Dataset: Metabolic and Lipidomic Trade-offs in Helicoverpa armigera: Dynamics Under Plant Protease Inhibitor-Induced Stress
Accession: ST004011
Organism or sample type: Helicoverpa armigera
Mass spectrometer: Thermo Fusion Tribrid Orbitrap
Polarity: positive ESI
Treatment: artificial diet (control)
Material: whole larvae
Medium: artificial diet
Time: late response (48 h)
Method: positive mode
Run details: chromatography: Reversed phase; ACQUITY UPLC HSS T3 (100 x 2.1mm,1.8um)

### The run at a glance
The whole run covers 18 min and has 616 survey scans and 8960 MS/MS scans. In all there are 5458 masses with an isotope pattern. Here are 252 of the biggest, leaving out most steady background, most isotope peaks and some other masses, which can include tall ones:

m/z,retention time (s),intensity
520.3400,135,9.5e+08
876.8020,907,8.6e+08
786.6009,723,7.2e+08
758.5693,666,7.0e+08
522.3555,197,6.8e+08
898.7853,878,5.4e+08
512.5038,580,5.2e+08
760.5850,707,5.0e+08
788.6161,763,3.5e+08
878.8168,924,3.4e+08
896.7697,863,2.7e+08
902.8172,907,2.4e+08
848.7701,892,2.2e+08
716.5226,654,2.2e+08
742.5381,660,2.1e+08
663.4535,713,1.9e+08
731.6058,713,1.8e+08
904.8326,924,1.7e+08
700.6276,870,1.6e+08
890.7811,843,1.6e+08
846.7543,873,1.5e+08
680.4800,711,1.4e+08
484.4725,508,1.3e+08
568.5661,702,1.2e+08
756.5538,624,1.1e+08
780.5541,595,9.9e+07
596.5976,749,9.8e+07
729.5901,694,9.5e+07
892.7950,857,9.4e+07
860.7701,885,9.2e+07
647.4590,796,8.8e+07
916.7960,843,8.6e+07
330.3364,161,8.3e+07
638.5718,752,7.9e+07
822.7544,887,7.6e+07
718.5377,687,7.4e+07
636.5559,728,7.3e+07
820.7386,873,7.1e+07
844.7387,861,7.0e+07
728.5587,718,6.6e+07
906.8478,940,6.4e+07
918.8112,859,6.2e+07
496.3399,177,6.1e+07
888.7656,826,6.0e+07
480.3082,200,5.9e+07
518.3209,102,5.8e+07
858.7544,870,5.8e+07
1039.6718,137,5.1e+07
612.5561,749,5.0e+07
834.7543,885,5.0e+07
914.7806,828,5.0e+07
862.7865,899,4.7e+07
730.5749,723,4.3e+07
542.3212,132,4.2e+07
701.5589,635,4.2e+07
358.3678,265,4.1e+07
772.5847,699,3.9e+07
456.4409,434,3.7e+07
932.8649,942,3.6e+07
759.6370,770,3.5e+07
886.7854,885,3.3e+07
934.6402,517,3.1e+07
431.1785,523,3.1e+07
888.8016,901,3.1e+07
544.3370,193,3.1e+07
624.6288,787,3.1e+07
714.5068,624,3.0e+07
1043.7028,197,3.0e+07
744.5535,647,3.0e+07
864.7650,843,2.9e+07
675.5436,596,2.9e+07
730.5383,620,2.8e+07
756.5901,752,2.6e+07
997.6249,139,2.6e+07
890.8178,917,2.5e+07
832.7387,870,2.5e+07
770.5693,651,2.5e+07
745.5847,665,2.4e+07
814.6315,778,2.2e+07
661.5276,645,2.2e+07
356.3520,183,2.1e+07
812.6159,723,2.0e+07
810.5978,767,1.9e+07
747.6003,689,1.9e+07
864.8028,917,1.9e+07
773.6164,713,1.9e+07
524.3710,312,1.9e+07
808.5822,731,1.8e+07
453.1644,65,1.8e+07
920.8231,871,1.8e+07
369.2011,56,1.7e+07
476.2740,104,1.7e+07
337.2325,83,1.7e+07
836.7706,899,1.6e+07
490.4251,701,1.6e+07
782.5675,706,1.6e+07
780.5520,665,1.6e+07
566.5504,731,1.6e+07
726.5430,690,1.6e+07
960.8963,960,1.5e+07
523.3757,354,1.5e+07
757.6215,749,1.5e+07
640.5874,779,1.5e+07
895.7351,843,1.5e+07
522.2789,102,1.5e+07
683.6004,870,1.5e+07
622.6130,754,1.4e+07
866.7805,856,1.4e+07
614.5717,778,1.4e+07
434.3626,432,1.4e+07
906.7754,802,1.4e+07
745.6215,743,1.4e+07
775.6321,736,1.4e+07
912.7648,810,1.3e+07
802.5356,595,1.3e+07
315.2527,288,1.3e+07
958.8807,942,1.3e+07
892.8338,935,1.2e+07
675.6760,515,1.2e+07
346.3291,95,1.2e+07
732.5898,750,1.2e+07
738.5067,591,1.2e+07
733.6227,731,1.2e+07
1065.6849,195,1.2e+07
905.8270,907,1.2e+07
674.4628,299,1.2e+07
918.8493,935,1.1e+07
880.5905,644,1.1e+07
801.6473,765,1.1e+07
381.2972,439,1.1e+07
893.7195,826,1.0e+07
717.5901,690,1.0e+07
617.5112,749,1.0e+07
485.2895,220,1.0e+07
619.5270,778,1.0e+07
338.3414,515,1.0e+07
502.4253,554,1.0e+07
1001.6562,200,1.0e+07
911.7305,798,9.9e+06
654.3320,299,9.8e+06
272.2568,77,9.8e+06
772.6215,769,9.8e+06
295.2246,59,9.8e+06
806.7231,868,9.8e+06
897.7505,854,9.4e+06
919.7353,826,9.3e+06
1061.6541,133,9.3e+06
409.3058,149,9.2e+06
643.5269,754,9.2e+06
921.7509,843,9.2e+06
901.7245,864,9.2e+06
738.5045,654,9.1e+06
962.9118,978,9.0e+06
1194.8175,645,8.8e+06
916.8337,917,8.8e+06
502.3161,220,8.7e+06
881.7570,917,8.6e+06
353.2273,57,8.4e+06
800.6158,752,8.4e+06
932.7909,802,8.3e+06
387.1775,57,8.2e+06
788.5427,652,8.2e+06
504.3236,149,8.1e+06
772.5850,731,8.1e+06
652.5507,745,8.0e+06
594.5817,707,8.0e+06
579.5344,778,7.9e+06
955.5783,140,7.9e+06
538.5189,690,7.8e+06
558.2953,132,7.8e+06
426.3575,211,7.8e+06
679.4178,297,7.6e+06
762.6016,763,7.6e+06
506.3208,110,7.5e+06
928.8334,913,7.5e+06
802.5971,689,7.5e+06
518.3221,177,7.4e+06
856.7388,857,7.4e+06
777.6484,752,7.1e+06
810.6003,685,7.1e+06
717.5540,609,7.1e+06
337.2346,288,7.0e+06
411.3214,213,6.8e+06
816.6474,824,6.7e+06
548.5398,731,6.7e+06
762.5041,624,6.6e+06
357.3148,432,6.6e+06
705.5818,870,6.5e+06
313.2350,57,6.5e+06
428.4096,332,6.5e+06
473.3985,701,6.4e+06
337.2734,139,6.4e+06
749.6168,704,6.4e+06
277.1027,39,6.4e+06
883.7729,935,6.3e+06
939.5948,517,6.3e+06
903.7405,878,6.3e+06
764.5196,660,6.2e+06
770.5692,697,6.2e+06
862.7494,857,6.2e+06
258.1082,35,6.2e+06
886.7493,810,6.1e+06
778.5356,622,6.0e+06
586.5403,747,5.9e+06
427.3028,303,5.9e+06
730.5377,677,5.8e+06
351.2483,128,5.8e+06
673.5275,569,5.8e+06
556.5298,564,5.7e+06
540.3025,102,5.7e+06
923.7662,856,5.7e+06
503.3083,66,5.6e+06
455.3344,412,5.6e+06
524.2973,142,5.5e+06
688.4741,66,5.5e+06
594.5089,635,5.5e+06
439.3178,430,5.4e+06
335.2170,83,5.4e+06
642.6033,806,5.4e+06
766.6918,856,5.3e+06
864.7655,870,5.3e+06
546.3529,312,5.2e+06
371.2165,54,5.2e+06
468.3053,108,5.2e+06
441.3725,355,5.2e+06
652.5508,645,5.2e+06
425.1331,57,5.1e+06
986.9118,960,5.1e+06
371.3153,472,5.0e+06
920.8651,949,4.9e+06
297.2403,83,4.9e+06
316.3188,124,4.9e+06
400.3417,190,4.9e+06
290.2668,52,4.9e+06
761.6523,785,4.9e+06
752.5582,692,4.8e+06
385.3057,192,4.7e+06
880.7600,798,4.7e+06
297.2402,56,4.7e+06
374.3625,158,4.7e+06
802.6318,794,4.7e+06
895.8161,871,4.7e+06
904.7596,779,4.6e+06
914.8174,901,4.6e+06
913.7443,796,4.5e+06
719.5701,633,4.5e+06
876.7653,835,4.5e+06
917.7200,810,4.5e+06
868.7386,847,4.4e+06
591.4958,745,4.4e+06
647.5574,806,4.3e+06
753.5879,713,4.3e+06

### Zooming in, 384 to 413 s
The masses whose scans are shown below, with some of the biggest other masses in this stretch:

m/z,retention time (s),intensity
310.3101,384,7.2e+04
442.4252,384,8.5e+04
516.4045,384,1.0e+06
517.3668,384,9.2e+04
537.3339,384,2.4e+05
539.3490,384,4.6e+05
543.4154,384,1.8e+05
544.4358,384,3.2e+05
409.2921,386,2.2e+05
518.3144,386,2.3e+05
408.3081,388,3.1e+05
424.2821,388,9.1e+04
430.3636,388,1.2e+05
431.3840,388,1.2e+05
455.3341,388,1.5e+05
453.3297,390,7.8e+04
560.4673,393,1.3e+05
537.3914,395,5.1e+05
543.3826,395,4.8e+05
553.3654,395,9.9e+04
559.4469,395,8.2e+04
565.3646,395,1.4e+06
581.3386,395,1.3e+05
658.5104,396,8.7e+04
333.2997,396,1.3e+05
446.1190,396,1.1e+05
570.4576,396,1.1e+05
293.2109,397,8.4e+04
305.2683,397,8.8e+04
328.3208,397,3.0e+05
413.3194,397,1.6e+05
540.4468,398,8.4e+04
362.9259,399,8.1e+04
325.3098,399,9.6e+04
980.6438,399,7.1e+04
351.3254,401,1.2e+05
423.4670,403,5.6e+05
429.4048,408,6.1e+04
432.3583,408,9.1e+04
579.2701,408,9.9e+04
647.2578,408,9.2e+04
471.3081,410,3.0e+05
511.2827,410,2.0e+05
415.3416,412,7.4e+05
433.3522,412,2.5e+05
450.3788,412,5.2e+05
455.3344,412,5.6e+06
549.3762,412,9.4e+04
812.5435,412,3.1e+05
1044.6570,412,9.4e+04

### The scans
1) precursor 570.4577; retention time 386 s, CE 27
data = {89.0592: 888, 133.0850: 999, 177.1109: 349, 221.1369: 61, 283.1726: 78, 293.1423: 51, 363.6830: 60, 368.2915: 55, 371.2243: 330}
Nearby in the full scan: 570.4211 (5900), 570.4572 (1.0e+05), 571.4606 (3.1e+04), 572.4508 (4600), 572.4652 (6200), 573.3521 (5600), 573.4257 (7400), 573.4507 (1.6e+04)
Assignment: C29H64NO9+; most likely C29H60O9 as [M+NH4]+. No structure assigned. Confidence 0.95. Class: Organooxygen compounds.
Peak assignments:
  89.0592 = C4H9O2+
  133.0850 = C6H13O3+
  177.1109 = C8H17O4+
  221.1369 = C10H21O5+
  283.1726 = C12H27O7+
  371.2243 = C16H35O9+
Chance of each structure for C29H60O9 [M+NH4]+:
  CCCCCCCCCCCC(C)OCCOCCOCCOCCOCCOCCOCCOCCO (0.26)
  CCCCCCCCCCCCCOCCOCCOCCOCCOCCOCCOCCOCCO (0.14)
  CCCCCCCCCCC(CC)OCCOCCOCCOCCOCCOCCOCCOCCO (in silico) (0.04)
  CCCCCCC(CCCCCC)OCCOCCOCCOCCOCCOCCOCCOCCO (in silico) (0.03)
  other (0.53)

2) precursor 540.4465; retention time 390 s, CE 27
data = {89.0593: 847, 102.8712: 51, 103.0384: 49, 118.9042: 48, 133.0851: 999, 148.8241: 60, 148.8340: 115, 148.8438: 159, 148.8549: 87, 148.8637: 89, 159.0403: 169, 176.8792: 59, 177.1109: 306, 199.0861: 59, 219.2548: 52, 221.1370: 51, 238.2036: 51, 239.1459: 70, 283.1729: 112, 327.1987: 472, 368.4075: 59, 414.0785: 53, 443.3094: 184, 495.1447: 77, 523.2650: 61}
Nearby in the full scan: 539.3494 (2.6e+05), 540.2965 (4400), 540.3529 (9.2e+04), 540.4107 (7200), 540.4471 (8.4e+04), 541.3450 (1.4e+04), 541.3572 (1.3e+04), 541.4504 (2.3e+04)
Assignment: Tentatively CCCCCCCCCCCCCCOCCOCCOCCOCCOCCOCCOCCO or a related isomer (C28H58O8, [M+NH4]+). Confidence 0.56. Class: Organooxygen compounds. A better scan would help confirm this. The spectrum may be mixed.
Peak assignments:
  103.0384 = C4H7O3+
  283.1729 = C12H27O7+
  327.1987 = C14H31O8+

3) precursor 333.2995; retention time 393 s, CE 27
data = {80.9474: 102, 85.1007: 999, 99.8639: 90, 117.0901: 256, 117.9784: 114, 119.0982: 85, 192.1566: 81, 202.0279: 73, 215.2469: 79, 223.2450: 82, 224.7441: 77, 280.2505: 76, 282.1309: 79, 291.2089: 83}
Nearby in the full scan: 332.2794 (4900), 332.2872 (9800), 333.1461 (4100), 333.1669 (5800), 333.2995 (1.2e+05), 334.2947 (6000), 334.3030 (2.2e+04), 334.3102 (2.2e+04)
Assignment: Tentative composition C19H41O4+. Confidence 0.66.
Peak assignments:
  85.1007 = C6H13+
  117.0901 = C6H13O2+

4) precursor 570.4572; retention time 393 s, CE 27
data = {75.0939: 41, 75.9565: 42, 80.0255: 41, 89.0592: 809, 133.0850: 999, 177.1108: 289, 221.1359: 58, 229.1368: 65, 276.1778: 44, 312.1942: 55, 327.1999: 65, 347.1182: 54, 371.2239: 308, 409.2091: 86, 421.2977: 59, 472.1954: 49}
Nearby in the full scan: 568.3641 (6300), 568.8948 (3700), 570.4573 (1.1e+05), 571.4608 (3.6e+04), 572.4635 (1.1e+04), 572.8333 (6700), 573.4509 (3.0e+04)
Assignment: C29H64NO9+; most likely C29H60O9 as [M+NH4]+. No structure assigned. Confidence 0.93. Class: Organooxygen compounds.
Peak assignments:
  89.0592 = C4H9O2+
  133.0850 = C6H13O3+
  177.1108 = C8H17O4+
  276.1778 = C13H26NO5+
  327.1999 = C14H31O8+
  371.2239 = C16H35O9+
Chance of each structure for C29H60O9 [M+NH4]+:
  CCCCCCCCCCCC(C)OCCOCCOCCOCCOCCOCCOCCOCCO (0.26)
  CCCCCCCCCCCCCOCCOCCOCCOCCOCCOCCOCCOCCO (0.14)
  CCCCCCCCCCC(CC)OCCOCCOCCOCCOCCOCCOCCOCCO (in silico) (0.04)
  CCCCCCC(CCCCCC)OCCOCCOCCOCCOCCOCCOCCOCCO (in silico) (0.03)
  other (0.53)

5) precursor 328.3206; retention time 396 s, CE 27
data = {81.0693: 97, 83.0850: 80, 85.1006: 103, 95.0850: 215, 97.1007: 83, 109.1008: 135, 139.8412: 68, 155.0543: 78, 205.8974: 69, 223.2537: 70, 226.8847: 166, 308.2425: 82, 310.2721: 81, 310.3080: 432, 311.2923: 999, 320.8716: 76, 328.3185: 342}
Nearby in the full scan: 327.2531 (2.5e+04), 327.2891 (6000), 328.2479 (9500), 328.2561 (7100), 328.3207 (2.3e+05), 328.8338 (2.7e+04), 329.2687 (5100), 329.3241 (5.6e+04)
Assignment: [M+H]+ of C20H41NO2; probably NAE 18:0, CCCCCCCCCCCCCCCCCC(=O)NCCO or a near isomer. Confidence 0.79. Class: Organonitrogen compounds.
Peak assignments:
  81.0693 = C6H9+
  83.0850 = C6H11+
  85.1006 = C6H13+
  95.0850 = C7H11+
  97.1007 = C7H13+
  109.1008 = C8H13+
  310.3080 = C20H40NO+ loss of H2O
  311.2923 = C20H39O2+ loss of NH3
  328.3185 = C20H42NO2+ (precursor)

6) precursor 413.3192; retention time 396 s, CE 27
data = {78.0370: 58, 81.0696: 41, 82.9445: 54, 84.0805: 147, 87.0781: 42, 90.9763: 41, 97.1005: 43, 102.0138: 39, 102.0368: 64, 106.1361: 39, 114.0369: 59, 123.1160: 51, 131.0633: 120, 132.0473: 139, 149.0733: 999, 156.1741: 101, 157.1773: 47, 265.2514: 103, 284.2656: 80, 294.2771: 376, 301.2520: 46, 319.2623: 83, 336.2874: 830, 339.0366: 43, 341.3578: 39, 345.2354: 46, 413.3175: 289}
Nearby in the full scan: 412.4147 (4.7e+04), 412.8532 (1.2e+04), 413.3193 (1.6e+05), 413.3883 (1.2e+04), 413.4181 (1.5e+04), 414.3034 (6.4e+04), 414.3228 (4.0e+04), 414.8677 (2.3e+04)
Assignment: C23H45N2O2S+; most likely C23H44N2O2S as [M+H]+. No structure assigned. Confidence 0.86.
Peak assignments:
  78.0370 = C2H8NS+
  81.0696 = C6H9+
  84.0805 = C5H10N+
  97.1005 = C7H13+
  102.0368 = C4H8NS+
  114.0369 = C5H8NS+
  123.1160 = C9H15+
  131.0633 = C5H11N2S+
  132.0473 = C5H10NOS+
  149.0733 = C5H13N2OS+
  156.1741 = C10H22N+
  265.2514 = C18H33O+
  294.2771 = C19H36NO+
  301.2520 = C21H33O+
  319.2623 = C21H35O2+
  336.2874 = C21H38NO2+ loss of C2H7NS
  413.3175 = C23H45N2O2S+ (precursor)
Chance of each structure for C23H44N2O2S [M+H]+:
  CCCCCCCCC=CCCCCCCCC(=O)NCCC(=O)NCCS (in silico) (0.18)
  other (0.82)

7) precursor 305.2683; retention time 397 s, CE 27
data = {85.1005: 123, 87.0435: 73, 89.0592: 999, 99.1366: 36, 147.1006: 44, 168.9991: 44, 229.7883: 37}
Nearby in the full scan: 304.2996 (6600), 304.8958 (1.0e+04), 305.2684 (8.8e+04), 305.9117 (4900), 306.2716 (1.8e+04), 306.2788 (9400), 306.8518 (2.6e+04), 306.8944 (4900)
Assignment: C17H37O4+; most likely C17H36O4 as [M+H]+. No structure assigned. Confidence 0.96. Class: Organooxygen compounds.
Peak assignments:
  85.1005 = C6H13+
  87.0435 = C4H7O2+
  147.1006 = C7H15O3+
Chance of each structure for C17H36O4 [M+H]+:
  CCCCCCCCCCOCCOCCOCC(C)O (in silico) (0.17)
  CCCCCCCCCCOCCOCCOCCCO (in silico) (0.03)
  other (0.80)

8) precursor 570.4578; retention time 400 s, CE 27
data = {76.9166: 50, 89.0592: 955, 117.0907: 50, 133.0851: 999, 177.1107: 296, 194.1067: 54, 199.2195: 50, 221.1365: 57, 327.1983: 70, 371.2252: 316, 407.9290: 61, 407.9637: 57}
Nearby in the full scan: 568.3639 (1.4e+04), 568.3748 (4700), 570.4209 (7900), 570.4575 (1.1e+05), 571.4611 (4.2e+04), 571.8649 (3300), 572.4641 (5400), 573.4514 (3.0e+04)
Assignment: C29H64NO9+; most likely C29H60O9 as [M+NH4]+. No structure assigned. Confidence 0.94. Class: Organooxygen compounds.
Peak assignments:
  89.0592 = C4H9O2+
  117.0907 = C6H13O2+
  133.0851 = C6H13O3+
  177.1107 = C8H17O4+
  221.1365 = C10H21O5+
  327.1983 = C14H31O8+
  371.2252 = C16H35O9+
Chance of each structure for C29H60O9 [M+NH4]+:
  CCCCCCCCCCCC(C)OCCOCCOCCOCCOCCOCCOCCOCCO (0.26)
  CCCCCCCCCCCCCOCCOCCOCCOCCOCCOCCOCCOCCO (0.14)
  CCCCCCCCCCC(CC)OCCOCCOCCOCCOCCOCCOCCOCCO (in silico) (0.04)
  CCCCCCC(CCCCCC)OCCOCCOCCOCCOCCOCCOCCOCCO (in silico) (0.03)
  other (0.53)

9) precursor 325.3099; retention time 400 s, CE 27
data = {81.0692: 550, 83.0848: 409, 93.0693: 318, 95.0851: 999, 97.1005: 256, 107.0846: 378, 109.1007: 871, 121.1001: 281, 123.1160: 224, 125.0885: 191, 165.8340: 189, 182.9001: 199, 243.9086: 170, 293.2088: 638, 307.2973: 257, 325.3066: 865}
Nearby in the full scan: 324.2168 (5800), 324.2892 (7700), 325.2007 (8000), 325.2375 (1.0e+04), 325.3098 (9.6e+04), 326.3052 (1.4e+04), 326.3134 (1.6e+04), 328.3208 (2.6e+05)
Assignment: The ion is C21H41O2+. Confidence 1.00.
Peak assignments:
  81.0692 = C6H9+
  83.0848 = C6H11+
  93.0693 = C7H9+
  95.0851 = C7H11+
  97.1005 = C7H13+
  107.0846 = C8H11+
  109.1007 = C8H13+
  121.1001 = C9H13+
  123.1160 = C9H15+
  307.2973 = C21H39O+ loss of H2O
  325.3066 = C21H41O2+ (precursor)

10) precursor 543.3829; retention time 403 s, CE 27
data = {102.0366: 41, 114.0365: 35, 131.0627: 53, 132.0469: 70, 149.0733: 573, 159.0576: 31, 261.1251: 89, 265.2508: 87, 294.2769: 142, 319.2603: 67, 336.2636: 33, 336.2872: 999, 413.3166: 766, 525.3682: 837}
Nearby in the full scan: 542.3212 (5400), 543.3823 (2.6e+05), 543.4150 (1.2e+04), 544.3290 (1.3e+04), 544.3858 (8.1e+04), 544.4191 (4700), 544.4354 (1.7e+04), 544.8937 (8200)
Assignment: C29H55N2O5S+; most likely C29H54N2O5S as [M+H]+. No structure assigned. Confidence 0.94. Class: Fatty Acyls.
Peak assignments:
  102.0366 = C4H8NS+
  131.0627 = C5H11N2S+
  132.0469 = C5H10NOS+
  149.0733 = C5H13N2OS+
  265.2508 = C18H33O+
  294.2769 = C19H36NO+
  319.2603 = C21H35O2+
  336.2872 = C21H38NO2+
  413.3166 = C23H45N2O2S+
  525.3682 = C29H53N2O4S+ loss of H2O
Chance of each structure for C29H54N2O5S [M+H]+:
  CCCCCCCCC=CCCCCCCCC(=O)SCCNC(=O)CCNC(=O)C(O)C(C)(C)CO (in silico) (0.17)
  other (0.83)

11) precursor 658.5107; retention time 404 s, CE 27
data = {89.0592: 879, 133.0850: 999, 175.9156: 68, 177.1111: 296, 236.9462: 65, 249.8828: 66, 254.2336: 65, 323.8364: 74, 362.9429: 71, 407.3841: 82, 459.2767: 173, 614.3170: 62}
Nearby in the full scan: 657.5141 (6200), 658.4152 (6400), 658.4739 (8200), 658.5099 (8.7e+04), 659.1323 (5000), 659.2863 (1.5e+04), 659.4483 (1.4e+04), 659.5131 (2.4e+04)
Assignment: C33H72NO11+; most likely C33H68O11 as [M+NH4]+. No structure assigned. Confidence 0.76. Class: Organooxygen compounds.
Peak assignments:
  89.0592 = C4H9O2+
  133.0850 = C6H13O3+
  177.1111 = C8H17O4+
  459.2767 = C20H43O11+
Chance of each structure for C33H68O11 [M+NH4]+:
  C13-Alcohol-10-ethoxylate, CCCCCCCCCCCCCOCCOCCOCCOCCOCCOCCOCCOCCOCCOCCO (0.23)
  CCCCCCCCCCCC(C)OCCOCCOCCOCCOCCOCCOCCOCCOCCOCCO (0.20)
  CC(C)CCCCCCCCCCOCCOCCOCCOCCOCCOCCOCCOCCOCCOCCO (0.05)
  other (0.52)

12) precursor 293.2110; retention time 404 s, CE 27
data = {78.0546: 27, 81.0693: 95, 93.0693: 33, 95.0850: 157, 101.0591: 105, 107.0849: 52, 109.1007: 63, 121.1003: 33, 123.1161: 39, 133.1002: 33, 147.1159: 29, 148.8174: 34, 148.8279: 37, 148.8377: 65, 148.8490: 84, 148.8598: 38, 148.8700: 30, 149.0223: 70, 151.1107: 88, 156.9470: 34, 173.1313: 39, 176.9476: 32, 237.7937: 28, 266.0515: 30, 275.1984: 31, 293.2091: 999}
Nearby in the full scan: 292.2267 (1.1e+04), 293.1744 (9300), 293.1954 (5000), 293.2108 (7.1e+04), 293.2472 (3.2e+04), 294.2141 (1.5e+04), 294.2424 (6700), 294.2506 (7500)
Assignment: The ion is C18H29O3+. Confidence 0.96.
Peak assignments:
  81.0693 = C6H9+
  93.0693 = C7H9+
  95.0850 = C7H11+
  101.0591 = C5H9O2+
  107.0849 = C8H11+
  109.1007 = C8H13+
  121.1003 = C9H13+
  123.1161 = C9H15+
  133.1002 = C10H13+
  147.1159 = C11H15+
  151.1107 = C10H15O+
  173.1313 = C13H17+
  275.1984 = C18H27O2+ loss of H2O
  293.2091 = C18H29O3+ (precursor)

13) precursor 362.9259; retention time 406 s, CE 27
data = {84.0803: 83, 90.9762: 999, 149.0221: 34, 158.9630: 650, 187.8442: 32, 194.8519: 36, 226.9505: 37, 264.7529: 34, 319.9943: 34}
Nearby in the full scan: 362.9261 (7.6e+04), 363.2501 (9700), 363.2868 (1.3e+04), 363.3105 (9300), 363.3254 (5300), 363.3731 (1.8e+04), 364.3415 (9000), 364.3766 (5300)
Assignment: Likely salt cluster ion. Confidence 0.94.

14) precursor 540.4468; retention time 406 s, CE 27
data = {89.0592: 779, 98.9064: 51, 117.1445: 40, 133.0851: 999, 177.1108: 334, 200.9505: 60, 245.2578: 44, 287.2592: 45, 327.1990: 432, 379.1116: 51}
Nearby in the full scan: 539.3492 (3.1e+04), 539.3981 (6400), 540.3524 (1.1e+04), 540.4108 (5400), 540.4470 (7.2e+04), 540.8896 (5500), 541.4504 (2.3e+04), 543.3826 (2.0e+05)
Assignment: Tentatively CCCCCCCCCCCCCCOCCOCCOCCOCCOCCOCCOCCO or a related isomer (C28H58O8, [M+NH4]+). Confidence 0.60. Class: Organooxygen compounds.
Peak assignments:
  327.1990 = C14H31O8+

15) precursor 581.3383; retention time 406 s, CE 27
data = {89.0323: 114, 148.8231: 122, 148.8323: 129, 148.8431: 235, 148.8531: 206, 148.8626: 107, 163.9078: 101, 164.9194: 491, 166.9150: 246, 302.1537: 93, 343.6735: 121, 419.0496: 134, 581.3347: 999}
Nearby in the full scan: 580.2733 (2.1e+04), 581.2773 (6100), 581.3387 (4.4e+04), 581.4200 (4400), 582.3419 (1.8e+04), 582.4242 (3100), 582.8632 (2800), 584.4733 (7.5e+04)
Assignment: Elutes with scan 10, and the two masses fit one molecule, C29H54N2O5S, as [M+H]+ there and [M+K]+ here. So this ion is probably C29H54KN2O5S+.

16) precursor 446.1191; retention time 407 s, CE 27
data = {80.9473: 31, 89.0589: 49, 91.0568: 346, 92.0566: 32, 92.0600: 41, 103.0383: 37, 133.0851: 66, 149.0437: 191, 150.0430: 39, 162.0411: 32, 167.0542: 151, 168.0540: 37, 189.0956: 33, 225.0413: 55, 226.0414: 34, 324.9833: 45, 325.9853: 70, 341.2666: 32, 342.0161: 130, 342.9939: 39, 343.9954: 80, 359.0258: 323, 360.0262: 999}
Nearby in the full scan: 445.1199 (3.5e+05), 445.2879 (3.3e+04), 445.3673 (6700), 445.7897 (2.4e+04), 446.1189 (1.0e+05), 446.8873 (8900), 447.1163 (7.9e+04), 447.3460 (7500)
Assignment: By mass alone: 149.0437 C5H9O5+, 133.0851 C6H13O3+. No confident formula. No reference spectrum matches.

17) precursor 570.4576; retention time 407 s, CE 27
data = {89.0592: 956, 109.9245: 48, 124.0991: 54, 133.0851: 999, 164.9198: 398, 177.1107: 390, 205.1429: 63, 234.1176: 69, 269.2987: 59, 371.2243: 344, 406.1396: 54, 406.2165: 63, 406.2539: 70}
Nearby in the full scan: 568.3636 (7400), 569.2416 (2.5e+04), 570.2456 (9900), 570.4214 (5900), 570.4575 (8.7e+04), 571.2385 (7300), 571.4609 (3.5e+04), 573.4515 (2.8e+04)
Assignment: C29H64NO9+; most likely C29H60O9 as [M+NH4]+. No structure assigned. Confidence 0.92. Class: Organooxygen compounds.
Peak assignments:
  89.0592 = C4H9O2+
  133.0851 = C6H13O3+
  177.1107 = C8H17O4+
  205.1429 = C10H21O4+
  371.2243 = C16H35O9+
Chance of each structure for C29H60O9 [M+NH4]+:
  CCCCCCCCCCCC(C)OCCOCCOCCOCCOCCOCCOCCOCCO (0.26)
  CCCCCCCCCCCCCOCCOCCOCCOCCOCCOCCOCCOCCO (0.14)
  CCCCCCCCCCC(CC)OCCOCCOCCOCCOCCOCCOCCOCCO (in silico) (0.04)
  CCCCCCC(CCCCCC)OCCOCCOCCOCCOCCOCCOCCOCCO (in silico) (0.03)
  other (0.53)

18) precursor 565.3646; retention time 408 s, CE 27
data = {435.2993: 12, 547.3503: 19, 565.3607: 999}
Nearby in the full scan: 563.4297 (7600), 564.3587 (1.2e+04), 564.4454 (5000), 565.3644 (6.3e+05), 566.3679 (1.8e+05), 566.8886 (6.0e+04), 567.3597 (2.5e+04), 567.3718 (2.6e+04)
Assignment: Comes out with scan 10, and together they fit one molecule, C29H54N2O5S, as [M+H]+ there and [M+Na]+ here. The ion is then C29H54N2NaO5S+.
Peak assignments:
  435.2993 = C23H44N2NaO2S+
  547.3503 = C29H52N2NaO4S+ loss of H2O
  565.3607 = C29H54N2NaO5S+ (precursor)

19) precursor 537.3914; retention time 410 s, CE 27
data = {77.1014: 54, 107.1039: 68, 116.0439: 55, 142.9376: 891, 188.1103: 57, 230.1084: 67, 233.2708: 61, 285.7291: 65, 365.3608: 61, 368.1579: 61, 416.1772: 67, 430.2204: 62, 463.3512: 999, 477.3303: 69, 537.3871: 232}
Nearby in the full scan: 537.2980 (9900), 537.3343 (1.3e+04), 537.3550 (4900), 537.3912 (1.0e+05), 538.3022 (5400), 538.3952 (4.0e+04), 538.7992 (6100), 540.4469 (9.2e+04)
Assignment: Formula candidates: C30H58KO5+ 0.10. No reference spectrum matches.

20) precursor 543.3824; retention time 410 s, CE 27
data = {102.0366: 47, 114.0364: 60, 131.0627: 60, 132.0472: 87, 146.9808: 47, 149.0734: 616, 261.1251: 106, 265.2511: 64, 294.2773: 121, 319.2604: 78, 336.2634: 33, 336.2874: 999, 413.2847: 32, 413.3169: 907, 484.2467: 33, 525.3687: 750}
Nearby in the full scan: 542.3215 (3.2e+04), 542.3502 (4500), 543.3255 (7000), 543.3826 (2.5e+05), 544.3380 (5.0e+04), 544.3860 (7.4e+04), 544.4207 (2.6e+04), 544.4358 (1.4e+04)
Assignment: C29H55N2O5S+; most likely C29H54N2O5S as [M+H]+. No structure assigned. Confidence 0.94. Class: Fatty Acyls.
Peak assignments:
  102.0366 = C4H8NS+
  114.0364 = C5H8NS+
  131.0627 = C5H11N2S+
  132.0472 = C5H10NOS+
  149.0734 = C5H13N2OS+
  265.2511 = C18H33O+
  294.2773 = C19H36NO+
  319.2604 = C21H35O2+
  336.2874 = C21H38NO2+
  413.3169 = C23H45N2O2S+
  525.3687 = C29H53N2O4S+ loss of H2O
Chance of each structure for C29H54N2O5S [M+H]+:
  CCCCCCCCC=CCCCCCCCC(=O)SCCNC(=O)CCNC(=O)C(O)C(C)(C)CO (in silico) (0.17)
  other (0.83)

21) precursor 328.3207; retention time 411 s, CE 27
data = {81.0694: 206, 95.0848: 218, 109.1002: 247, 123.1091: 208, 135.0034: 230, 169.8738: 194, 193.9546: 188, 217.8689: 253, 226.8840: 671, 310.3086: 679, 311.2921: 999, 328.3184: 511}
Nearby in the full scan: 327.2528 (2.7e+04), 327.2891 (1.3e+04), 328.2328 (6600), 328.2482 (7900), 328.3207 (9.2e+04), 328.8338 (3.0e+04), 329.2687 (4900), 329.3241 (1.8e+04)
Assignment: Tentatively NAE 18:0, CCCCCCCCCCCCCCCCCC(=O)NCCO or a related isomer (C20H41NO2, [M+H]+). Confidence 0.55.
Peak assignments:
  81.0694 = C6H9+
  95.0848 = C7H11+
  109.1002 = C8H13+
  310.3086 = C20H40NO+ loss of H2O
  311.2921 = C20H39O2+ loss of NH3
  328.3184 = C20H42NO2+ (precursor)

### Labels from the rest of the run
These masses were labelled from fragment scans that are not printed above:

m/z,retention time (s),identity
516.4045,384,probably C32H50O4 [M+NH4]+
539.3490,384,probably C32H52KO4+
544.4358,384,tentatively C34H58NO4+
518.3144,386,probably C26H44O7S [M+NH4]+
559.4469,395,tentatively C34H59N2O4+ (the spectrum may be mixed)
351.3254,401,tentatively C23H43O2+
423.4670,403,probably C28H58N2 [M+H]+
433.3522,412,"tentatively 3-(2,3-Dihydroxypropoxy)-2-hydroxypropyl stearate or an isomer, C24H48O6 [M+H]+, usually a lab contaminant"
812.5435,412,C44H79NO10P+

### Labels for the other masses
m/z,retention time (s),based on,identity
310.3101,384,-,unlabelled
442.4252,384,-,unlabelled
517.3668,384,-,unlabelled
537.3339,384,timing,probably [M+K]+ of the molecule that gives 516.4045 (C32H50O4)
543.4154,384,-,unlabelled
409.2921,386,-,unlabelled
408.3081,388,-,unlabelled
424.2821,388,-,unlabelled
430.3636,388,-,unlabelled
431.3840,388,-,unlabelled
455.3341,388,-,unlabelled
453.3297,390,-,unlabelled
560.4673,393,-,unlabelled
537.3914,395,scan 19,unlabelled
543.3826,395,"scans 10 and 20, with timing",probably [M+H]+ of the molecule that gives 565.3646 (C29H54N2O5S)
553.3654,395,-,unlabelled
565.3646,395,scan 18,probably C29H54N2O5S [M+Na]+
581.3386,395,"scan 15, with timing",probably [M+K]+ of the molecule that gives 565.3646 (C29H54N2O5S)
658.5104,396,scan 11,probably C33H68O11 [M+NH4]+
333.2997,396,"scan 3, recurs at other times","tentatively C19H41O4+ (perhaps background, or a peak's tail)"
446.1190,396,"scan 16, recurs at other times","unlabelled (perhaps background, or a peak's tail)"
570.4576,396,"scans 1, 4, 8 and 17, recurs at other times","probably C29H60O9 [M+NH4]+ (perhaps background, or a peak's tail)"
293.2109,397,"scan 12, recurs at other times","C18H29O3+ (perhaps background, or a peak's tail)"
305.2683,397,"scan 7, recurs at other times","probably C17H36O4 [M+H]+ (perhaps background, or a peak's tail)"
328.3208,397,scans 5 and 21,"likely NAE 18:0 or an isomer, C20H41NO2 [M+H]+"
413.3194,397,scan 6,probably C23H44N2O2S [M+H]+
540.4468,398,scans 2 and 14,"tentatively CCCCCCCCCCCCCCOCCOCCOCCOCCOCCOCCOCCO or an isomer, C28H58O8 [M+NH4]+ (the spectrum may be mixed), usually a lab contaminant"
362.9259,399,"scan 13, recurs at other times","probably a salt cluster ion (perhaps background, or a peak's tail)"
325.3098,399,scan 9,C21H41O2+
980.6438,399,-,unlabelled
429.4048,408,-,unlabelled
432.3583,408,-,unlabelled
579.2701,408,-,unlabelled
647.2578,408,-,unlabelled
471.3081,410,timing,"probably [M+K]+ of the molecule that gives 433.3522 (C24H48O6), usually a lab contaminant"
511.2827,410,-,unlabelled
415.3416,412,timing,"probably [M+H-H2O]+ of the molecule that gives 433.3522 (C24H48O6), usually a lab contaminant"
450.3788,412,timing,"probably [M+NH4]+ of the molecule that gives 433.3522 (C24H48O6), usually a lab contaminant"
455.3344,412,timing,"probably [M+Na]+ of the molecule that gives 433.3522 (C24H48O6), usually a lab contaminant"
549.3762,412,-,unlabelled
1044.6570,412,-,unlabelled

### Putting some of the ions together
- At 384 s, 2 masses probably come from one molecule, C32H50O4: 516.4045 [M+NH4]+ and 537.3339 [M+K]+.
- At 395 s, 3 masses probably come from one molecule, C29H54N2O5S: 565.3646 [M+Na]+, 543.3826 [M+H]+ and 581.3386 [M+K]+.
- At 412 s, 5 masses probably come from one molecule, tentatively 3-(2,3-Dihydroxypropoxy)-2-hydroxypropyl stearate or an isomer (C24H48O6), usually a lab contaminant: 433.3522 [M+H]+, 455.3344 [M+Na]+, 450.3788 [M+NH4]+, 471.3081 [M+K]+ and 415.3416 [M+H-H2O]+.